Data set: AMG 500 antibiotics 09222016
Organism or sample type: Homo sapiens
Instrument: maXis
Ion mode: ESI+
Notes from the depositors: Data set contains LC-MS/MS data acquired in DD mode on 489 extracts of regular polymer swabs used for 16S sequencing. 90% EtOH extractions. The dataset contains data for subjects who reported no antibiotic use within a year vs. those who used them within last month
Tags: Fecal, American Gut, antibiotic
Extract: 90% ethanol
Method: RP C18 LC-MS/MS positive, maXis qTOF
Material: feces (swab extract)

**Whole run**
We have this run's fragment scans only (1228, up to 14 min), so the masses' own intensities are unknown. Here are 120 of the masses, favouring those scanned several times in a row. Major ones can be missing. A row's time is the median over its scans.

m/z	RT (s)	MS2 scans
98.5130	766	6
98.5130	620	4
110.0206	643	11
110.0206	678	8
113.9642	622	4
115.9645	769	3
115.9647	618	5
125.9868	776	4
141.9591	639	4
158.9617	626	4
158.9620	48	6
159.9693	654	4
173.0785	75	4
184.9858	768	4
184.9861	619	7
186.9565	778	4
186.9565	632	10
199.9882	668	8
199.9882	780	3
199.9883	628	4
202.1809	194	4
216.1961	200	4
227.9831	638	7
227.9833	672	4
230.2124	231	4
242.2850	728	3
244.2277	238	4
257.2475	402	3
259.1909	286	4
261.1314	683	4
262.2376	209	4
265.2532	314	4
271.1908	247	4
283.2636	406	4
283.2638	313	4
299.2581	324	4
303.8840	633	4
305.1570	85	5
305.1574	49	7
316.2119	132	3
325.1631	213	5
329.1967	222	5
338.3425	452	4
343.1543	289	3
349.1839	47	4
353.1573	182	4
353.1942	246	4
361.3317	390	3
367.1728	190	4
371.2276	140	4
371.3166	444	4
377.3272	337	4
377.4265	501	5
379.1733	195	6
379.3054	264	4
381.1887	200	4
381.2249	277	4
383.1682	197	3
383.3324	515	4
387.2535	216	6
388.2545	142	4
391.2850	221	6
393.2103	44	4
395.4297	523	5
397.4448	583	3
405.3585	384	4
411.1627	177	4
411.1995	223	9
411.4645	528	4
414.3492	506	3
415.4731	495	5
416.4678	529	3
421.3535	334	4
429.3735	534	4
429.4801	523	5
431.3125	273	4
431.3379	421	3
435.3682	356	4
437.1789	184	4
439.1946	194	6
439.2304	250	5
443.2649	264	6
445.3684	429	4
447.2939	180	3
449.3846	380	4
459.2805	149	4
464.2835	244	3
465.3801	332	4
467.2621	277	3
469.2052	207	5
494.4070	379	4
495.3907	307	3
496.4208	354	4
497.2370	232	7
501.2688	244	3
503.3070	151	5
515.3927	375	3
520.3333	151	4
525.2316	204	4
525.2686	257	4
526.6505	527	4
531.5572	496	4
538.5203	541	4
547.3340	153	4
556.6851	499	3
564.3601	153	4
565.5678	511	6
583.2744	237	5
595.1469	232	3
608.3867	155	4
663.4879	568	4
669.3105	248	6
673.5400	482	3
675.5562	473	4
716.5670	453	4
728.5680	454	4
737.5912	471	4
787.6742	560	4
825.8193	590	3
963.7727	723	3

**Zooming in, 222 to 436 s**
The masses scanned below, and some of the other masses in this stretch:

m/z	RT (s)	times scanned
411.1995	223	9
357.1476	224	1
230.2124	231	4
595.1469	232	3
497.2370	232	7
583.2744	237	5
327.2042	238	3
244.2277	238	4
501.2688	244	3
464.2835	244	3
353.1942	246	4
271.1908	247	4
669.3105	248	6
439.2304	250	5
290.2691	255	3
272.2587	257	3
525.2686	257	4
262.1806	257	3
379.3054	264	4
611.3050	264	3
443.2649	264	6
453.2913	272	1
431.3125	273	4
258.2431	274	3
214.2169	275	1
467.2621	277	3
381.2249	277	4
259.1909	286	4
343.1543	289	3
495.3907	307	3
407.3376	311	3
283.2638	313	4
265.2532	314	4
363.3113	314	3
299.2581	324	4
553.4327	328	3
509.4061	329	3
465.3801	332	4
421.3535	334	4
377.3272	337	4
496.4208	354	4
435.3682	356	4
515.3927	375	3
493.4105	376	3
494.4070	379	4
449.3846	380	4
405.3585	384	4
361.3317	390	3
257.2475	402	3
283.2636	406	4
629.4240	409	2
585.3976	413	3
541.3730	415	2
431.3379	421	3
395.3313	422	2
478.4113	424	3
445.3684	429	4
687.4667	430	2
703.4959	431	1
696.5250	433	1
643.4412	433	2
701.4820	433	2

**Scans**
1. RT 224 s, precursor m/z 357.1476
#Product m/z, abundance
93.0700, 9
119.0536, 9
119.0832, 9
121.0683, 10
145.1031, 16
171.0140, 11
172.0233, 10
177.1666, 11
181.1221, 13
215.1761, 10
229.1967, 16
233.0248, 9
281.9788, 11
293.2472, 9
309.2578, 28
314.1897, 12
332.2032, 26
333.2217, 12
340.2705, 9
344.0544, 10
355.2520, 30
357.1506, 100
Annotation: Small ions: 93.0700 C7H9+. No confident formula. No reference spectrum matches.

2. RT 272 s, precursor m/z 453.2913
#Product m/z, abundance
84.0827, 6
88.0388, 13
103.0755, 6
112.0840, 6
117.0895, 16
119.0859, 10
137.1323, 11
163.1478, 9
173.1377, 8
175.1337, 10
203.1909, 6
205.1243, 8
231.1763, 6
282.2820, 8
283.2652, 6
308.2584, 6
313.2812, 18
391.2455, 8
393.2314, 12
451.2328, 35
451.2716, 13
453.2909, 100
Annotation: Small ions: 163.1478 C12H19+, 137.1323 C10H17+, 119.0859 C9H11+, 88.0388 C3H6NO2+. No confident formula. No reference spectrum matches.

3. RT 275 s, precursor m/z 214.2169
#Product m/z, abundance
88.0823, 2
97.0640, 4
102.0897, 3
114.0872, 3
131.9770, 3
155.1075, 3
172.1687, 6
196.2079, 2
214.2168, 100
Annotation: Tentative composition C13H28NO+. This scan alone may not settle the call.

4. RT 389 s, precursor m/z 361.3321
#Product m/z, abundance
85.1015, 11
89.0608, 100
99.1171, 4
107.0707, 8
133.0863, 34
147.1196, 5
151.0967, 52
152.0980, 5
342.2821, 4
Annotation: Tentatively 2-[2-(2-pentadecoxyethoxy)ethoxy]ethanol, CCCCCCCCCCCCCCCOCCOCCOCCO or a related isomer (C21H44O4, [M+H]+). (p = 0.65). Likely class: Organooxygen compounds.
Assigned peaks: 85.1015 C6H13+ | 99.1171 C7H15+ | 107.0707 C4H11O3+ | 151.0967 C6H15O4+

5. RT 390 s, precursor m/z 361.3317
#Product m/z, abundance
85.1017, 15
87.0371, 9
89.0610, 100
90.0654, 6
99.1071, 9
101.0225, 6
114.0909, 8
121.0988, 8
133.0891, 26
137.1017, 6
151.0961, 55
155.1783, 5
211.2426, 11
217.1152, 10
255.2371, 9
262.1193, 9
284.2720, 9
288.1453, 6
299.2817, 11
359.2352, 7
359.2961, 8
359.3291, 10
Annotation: Tentatively 2-[2-(2-pentadecoxyethoxy)ethoxy]ethanol, CCCCCCCCCCCCCCCOCCOCCOCCO or a related isomer (C21H44O4, [M+H]+). (p = 0.62). Likely class: Organooxygen compounds. This scan alone may not settle the call.
Assigned peaks: 85.1017 C6H13+ | 151.0961 C6H15O4+ | 211.2426 C15H31+

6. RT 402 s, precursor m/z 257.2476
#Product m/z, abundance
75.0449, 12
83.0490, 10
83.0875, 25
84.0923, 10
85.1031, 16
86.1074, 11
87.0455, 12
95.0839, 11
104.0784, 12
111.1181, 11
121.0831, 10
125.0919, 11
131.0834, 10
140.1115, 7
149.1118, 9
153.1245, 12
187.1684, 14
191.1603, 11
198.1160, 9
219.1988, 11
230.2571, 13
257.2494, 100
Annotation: The ion is C16H33O2+. This scan alone may not settle the call.

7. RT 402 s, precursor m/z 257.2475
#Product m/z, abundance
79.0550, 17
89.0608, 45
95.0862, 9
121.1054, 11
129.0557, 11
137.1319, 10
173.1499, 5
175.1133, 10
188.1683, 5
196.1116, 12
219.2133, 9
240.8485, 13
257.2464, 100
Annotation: Likely formula C16H32O2 ([M+H]+, ion C16H33O2+). (p = 0.86).
Assigned peaks: 79.0550 C6H7+ | 95.0862 C7H11+ | 137.1319 C10H17+ | 257.2464 C16H33O2+ (precursor)
Possible structures for C16H32O2 [M+H]+ (probability): Dodecyl isobutyrate, CCCCCCCCCCCCOC(=O)C(C)C: 0.28 | Dodecyl butyrate, CCCCCCCCCCCCOC(=O)CCC: 0.11 | 9,13-dimethyltetradecanoic acid, CC(C)CCCC(C)CCCCCCCC(=O)O: 0.08 | 10-methylundecyl butanoate, CCCC(=O)OCCCCCCCCCC(C)C: 0.07 | Ethyl myristate, CCCCCCCCCCCCCC(=O)OCC: 0.06 | none of these: 0.40

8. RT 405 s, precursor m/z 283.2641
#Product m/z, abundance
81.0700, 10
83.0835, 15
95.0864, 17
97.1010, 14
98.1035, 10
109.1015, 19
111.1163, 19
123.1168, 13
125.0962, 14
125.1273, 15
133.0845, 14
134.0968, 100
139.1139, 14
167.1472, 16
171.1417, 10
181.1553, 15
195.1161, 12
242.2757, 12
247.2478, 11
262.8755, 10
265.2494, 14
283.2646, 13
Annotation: The ion is C18H35O2+.

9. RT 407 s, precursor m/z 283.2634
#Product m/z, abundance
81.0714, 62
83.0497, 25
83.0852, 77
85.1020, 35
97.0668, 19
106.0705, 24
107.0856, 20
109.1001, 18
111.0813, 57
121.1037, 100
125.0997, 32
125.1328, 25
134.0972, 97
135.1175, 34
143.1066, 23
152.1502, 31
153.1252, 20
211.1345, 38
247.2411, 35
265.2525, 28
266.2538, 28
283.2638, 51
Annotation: The ion is C18H35O2+.

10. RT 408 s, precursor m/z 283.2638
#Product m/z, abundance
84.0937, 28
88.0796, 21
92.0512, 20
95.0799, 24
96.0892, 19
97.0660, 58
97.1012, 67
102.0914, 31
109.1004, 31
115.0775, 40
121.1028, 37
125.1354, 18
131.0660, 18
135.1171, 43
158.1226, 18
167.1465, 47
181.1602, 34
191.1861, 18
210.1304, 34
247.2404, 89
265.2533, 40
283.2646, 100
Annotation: The ion is C18H35O2+.

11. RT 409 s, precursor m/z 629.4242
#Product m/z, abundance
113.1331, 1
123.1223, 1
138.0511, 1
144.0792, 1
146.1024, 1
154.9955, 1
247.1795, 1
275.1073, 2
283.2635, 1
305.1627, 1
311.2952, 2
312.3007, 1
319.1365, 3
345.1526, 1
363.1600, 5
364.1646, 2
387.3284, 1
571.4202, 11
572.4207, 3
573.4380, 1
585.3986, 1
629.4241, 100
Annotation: Tentatively CCCCCCCCCCCCCCCCCC(=O)OCCOCCOCCOCCOCCOCCOCC(=O)O or a related isomer (C32H62O10, [M+Na]+). (p = 0.62).
Assigned peaks: 113.1331 C8H17+ | 154.9955 C4H4NaO5+ | 283.2635 C18H35O2+ | 311.2952 C20H39O2+ | 319.1365 C12H24NaO8+ | 345.1526 C14H26NaO8+ | 629.4241 C32H62NaO10+ (precursor)

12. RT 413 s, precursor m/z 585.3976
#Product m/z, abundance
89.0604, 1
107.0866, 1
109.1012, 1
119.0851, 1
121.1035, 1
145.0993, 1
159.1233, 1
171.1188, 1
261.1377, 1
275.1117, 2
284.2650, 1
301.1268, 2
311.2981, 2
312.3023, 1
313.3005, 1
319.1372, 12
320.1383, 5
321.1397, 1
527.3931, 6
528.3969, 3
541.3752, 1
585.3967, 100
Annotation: Tentatively CCCCCCCCCCCCCCCCCC(=O)OCCOCCOCCOCCOCCOCC(=O)O or a related isomer (C30H58O9, [M+Na]+). (p = 0.65).
Assigned peaks: 89.0604 C4H9O2+ | 107.0866 C8H11+ | 109.1012 C8H13+ | 119.0851 C9H11+ | 301.1268 C12H22NaO7+ | 319.1372 C12H24NaO8+ | 585.3967 C30H58NaO9+ (precursor)

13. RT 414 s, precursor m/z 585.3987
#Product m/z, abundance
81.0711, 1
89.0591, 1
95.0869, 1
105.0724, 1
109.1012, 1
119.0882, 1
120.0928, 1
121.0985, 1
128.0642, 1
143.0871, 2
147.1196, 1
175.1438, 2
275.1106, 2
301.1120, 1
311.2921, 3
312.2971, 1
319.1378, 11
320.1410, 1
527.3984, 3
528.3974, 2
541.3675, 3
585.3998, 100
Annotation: Tentatively CCCCCCCCCCCCCCCCCC(=O)OCCOCCOCCOCCOCCOCC(=O)O or a related isomer (C30H58O9, [M+Na]+). This scan alone may not settle the call. (p = 0.66).
Assigned peaks: 81.0711 C6H9+ | 89.0591 C4H9O2+ | 109.1012 C8H13+ | 275.1106 C10H20NaO7+ | 527.3984 C30H55O7+ | 585.3998 C30H58NaO9+ (precursor)

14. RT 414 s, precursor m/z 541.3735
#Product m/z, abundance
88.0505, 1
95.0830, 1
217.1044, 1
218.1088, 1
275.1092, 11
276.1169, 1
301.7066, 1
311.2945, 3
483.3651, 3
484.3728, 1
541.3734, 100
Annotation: [M+Na]+ of C28H54O8; probably CCCCCCCCCCCCCCCCCC(=O)OCCOCCOCCOCCOCC(=O)O or a near isomer. (p = 0.74).
Assigned peaks: 217.1044 C8H18NaO5+ | 311.2945 C20H39O2+ | 483.3651 C26H52NaO6+ (C2H2O2 lost) | 541.3734 C28H54NaO8+ (precursor)

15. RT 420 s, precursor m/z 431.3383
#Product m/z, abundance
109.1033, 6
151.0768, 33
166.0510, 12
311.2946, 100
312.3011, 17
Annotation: Tentatively Sorbitan stearate, CCCCCCCCCCCCCCCCCC(=O)OCC(O)C1OCC(O)C1O or a related isomer (C24H46O6, [M+H]+). (p = 0.62).
Assigned peaks: 151.0768 C9H11O2+ | 311.2946 C20H39O2+

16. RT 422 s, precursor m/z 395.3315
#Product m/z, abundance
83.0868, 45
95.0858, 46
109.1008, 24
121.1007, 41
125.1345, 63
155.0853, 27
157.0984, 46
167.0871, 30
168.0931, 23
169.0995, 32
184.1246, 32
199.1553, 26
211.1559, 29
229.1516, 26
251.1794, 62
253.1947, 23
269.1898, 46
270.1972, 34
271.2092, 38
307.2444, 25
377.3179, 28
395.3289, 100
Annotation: Tentative composition C28H43O+.

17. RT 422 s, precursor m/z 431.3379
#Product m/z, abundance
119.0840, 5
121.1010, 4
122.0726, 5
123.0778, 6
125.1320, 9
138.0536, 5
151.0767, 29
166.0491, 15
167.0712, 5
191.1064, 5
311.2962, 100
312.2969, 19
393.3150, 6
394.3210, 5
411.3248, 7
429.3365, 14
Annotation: Small ions: 151.0767 C9H11O2+, 125.1320 C9H17+. Candidate ion formulas, none certain: C24H47O6+, score 0.35. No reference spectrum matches.

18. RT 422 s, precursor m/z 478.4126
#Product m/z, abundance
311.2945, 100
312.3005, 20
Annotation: The ion is C26H56NO6+. Some main peaks are unassigned, so the spectrum may be mixed.

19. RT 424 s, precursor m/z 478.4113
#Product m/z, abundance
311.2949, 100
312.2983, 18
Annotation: The ion is C26H56NO6+. Some main peaks are unassigned, so the spectrum may be mixed.

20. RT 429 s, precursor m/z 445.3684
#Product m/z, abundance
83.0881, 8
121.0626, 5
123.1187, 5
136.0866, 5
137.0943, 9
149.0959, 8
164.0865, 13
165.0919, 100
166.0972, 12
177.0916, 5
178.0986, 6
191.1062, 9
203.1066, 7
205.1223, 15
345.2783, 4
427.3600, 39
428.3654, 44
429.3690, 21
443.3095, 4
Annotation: Likely formula C29H48O3 ([M+H]+, ion C29H49O3+). (p = 0.83).
Assigned peaks: 149.0959 C10H13O+ | 165.0919 C10H13O2+ | 177.0916 C11H13O2+ | 191.1062 C12H15O2+ | 203.1066 C13H15O2+ | 205.1223 C13H17O2+ | 345.2783 C23H37O2+ | 427.3600 C29H47O2+ (H2O lost) | 428.3654 C29H48O2+•
Possible structures for C29H48O3 [M+H]+ (probability): Cc1c(C)c2c(c(C)c1O)CC(=O)C(C)(CCCC(C)CCCC(C)CCCC(C)C)O2: 0.04 | Cc1c(C)c2c(c(C)c1O)CCC(C)(CCCC(C)CCCC(C)CCCC(C)C=O)O2 (in silico): 0.03 | Cc1c(C)c2c(c(C)c1O)CCC(C)(CCCC(C)CCCC(C)CCCC1(C)CO1)O2 (in silico): 0.03 | none of these: 0.90

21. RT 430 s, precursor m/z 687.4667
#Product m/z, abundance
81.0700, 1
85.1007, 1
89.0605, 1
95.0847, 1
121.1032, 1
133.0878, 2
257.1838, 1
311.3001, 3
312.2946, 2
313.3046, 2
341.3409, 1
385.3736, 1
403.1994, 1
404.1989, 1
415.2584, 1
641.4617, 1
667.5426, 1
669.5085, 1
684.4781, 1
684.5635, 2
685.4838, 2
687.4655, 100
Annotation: Losses from the precursor: CH2O2 to 641.4617. Small ions: 89.0605 C4H9O2+, 85.1007 C6H13+, 81.0700 C6H9+. No confident formula. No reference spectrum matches.

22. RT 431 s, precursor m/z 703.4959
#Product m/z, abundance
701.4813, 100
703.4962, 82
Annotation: Tentative composition C36H72NaO11+.

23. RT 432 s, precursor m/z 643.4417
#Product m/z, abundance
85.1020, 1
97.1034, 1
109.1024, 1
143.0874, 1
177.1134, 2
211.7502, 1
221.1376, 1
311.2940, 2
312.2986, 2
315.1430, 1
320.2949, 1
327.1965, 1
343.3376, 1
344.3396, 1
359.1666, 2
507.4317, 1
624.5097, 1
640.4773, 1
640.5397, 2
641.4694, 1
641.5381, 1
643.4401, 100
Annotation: Small ions: 109.1024 C8H13+, 85.1020 C6H13+. No confident formula. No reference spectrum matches.

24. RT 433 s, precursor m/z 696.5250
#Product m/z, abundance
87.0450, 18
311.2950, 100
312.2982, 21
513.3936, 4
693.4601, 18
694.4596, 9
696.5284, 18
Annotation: Tentatively CCCCCCCCCCCCCCCCCC(=O)OCCOCCOCCOCCOCCOCCOCCOCCOC(C)=O or a related isomer (C36H70O11, [M+NH4]+). Another ion of the same compound would help confirm this. (p = 0.70).
Assigned peaks: 87.0450 C4H7O2+ | 311.2950 C20H39O2+ | 696.5284 C36H74NO11+ (precursor)

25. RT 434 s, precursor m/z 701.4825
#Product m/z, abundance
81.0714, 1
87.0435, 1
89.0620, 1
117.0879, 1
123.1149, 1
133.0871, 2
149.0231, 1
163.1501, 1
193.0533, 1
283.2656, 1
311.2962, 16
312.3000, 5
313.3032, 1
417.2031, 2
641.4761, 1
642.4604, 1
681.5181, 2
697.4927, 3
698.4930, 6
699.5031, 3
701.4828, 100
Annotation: Appears at about the same time as scan 24, and the two masses fit one molecule, C36H70O11, as [M+NH4]+ there and [M+Na]+ here. [M+Na]+ of C36H70O11; probably CCCCCCCCCCCCCCCCCC(=O)OCCOCCOCCOCCOCCOCCOCCOCCOC(C)=O or a near isomer.

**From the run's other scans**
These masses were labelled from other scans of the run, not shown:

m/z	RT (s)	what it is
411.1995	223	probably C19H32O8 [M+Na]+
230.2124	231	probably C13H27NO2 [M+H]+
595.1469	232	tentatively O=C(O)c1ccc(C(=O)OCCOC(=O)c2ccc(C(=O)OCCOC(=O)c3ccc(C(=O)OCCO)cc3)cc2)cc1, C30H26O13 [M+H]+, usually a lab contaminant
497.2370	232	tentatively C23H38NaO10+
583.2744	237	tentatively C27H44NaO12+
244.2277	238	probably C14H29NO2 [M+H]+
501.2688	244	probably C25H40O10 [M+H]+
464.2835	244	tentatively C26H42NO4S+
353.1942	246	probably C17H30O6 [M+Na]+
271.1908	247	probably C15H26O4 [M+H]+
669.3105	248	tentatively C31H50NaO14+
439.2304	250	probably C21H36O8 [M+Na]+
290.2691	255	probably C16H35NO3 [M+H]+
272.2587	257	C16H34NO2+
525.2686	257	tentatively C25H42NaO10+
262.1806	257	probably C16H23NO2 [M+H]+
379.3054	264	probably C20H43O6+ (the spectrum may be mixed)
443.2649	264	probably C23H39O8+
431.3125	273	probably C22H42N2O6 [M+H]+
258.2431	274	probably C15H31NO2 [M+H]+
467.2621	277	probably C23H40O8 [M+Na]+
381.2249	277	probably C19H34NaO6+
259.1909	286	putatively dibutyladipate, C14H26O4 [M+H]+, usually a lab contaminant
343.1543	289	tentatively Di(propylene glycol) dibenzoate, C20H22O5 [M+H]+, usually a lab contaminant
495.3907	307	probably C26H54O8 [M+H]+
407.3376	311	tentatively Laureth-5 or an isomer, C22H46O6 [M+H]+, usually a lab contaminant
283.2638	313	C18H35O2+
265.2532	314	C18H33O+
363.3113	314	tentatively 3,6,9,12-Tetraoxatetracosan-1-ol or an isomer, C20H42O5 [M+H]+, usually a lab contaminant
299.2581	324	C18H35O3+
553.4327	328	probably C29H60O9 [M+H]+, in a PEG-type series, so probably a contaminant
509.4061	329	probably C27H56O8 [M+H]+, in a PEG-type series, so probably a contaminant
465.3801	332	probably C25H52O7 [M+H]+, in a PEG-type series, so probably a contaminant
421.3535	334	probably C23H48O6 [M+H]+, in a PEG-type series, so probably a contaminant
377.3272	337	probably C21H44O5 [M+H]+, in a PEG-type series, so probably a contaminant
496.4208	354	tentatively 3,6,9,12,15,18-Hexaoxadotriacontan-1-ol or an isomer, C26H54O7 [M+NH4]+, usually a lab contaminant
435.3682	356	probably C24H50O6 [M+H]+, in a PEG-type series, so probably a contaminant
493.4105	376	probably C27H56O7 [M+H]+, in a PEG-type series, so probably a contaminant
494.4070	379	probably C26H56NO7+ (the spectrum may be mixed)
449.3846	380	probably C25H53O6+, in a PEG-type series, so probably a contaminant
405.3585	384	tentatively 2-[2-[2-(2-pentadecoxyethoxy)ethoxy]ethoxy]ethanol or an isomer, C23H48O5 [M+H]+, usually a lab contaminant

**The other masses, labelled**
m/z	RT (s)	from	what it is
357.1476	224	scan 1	unassigned
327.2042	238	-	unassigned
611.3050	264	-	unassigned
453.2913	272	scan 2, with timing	probably [M+Na]+ of the molecule that gives 431.3125 (C22H42N2O6)
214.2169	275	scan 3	tentatively C13H28NO+
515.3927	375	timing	probably [M+Na]+ of the molecule that gives 493.4105 (C27H56O7), in a PEG-type series, so probably a contaminant
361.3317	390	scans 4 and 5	tentatively 2-[2-(2-pentadecoxyethoxy)ethoxy]ethanol or an isomer, C21H44O4 [M+H]+, usually a lab contaminant
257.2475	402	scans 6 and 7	probably C16H32O2 [M+H]+
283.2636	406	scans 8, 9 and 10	probably C18H35O2+
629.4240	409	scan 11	tentatively CCCCCCCCCCCCCCCCCC(=O)OCCOCCOCCOCCOCCOCCOCC(=O)O or an isomer, C32H62O10 [M+Na]+, usually a lab contaminant
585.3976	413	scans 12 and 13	tentatively CCCCCCCCCCCCCCCCCC(=O)OCCOCCOCCOCCOCCOCC(=O)O or an isomer, C30H58O9 [M+Na]+, usually a lab contaminant
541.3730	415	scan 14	likely CCCCCCCCCCCCCCCCCC(=O)OCCOCCOCCOCCOCC(=O)O or an isomer, C28H54O8 [M+Na]+, usually a lab contaminant
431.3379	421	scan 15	tentatively Sorbitan stearate or an isomer, C24H46O6 [M+H]+, usually a lab contaminant
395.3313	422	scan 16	tentatively C28H43O+
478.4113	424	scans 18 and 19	probably C26H56NO6+ (the spectrum may be mixed)
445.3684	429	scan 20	probably C29H48O3 [M+H]+
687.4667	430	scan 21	unassigned
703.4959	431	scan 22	tentatively C36H72NaO11+
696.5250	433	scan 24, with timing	probably [M+NH4]+ of the molecule that gives 701.4820 (C36H70O11), usually a lab contaminant
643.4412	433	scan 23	unassigned
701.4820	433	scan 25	likely CCCCCCCCCCCCCCCCCC(=O)OCCOCCOCCOCCOCCOCCOCCOCCOC(C)=O or an isomer, C36H70O11 [M+Na]+, usually a lab contaminant

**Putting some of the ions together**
- At 273 s, 2 masses probably come from one molecule, C22H42N2O6: 431.3125 [M+H]+ and 453.2913 [M+Na]+.
- At 376 s, 2 masses probably come from one molecule, C27H56O7, in a PEG-type series, so probably a contaminant: 493.4105 [M+H]+ and 515.3927 [M+Na]+.
- At 433 s, 2 masses probably come from one molecule, likely CCCCCCCCCCCCCCCCCC(=O)OCCOCCOCCOCCOCCOCCOCCOCCOC(C)=O or an isomer (C36H70O11), usually a lab contaminant: 701.4820 [M+Na]+ and 696.5250 [M+NH4]+.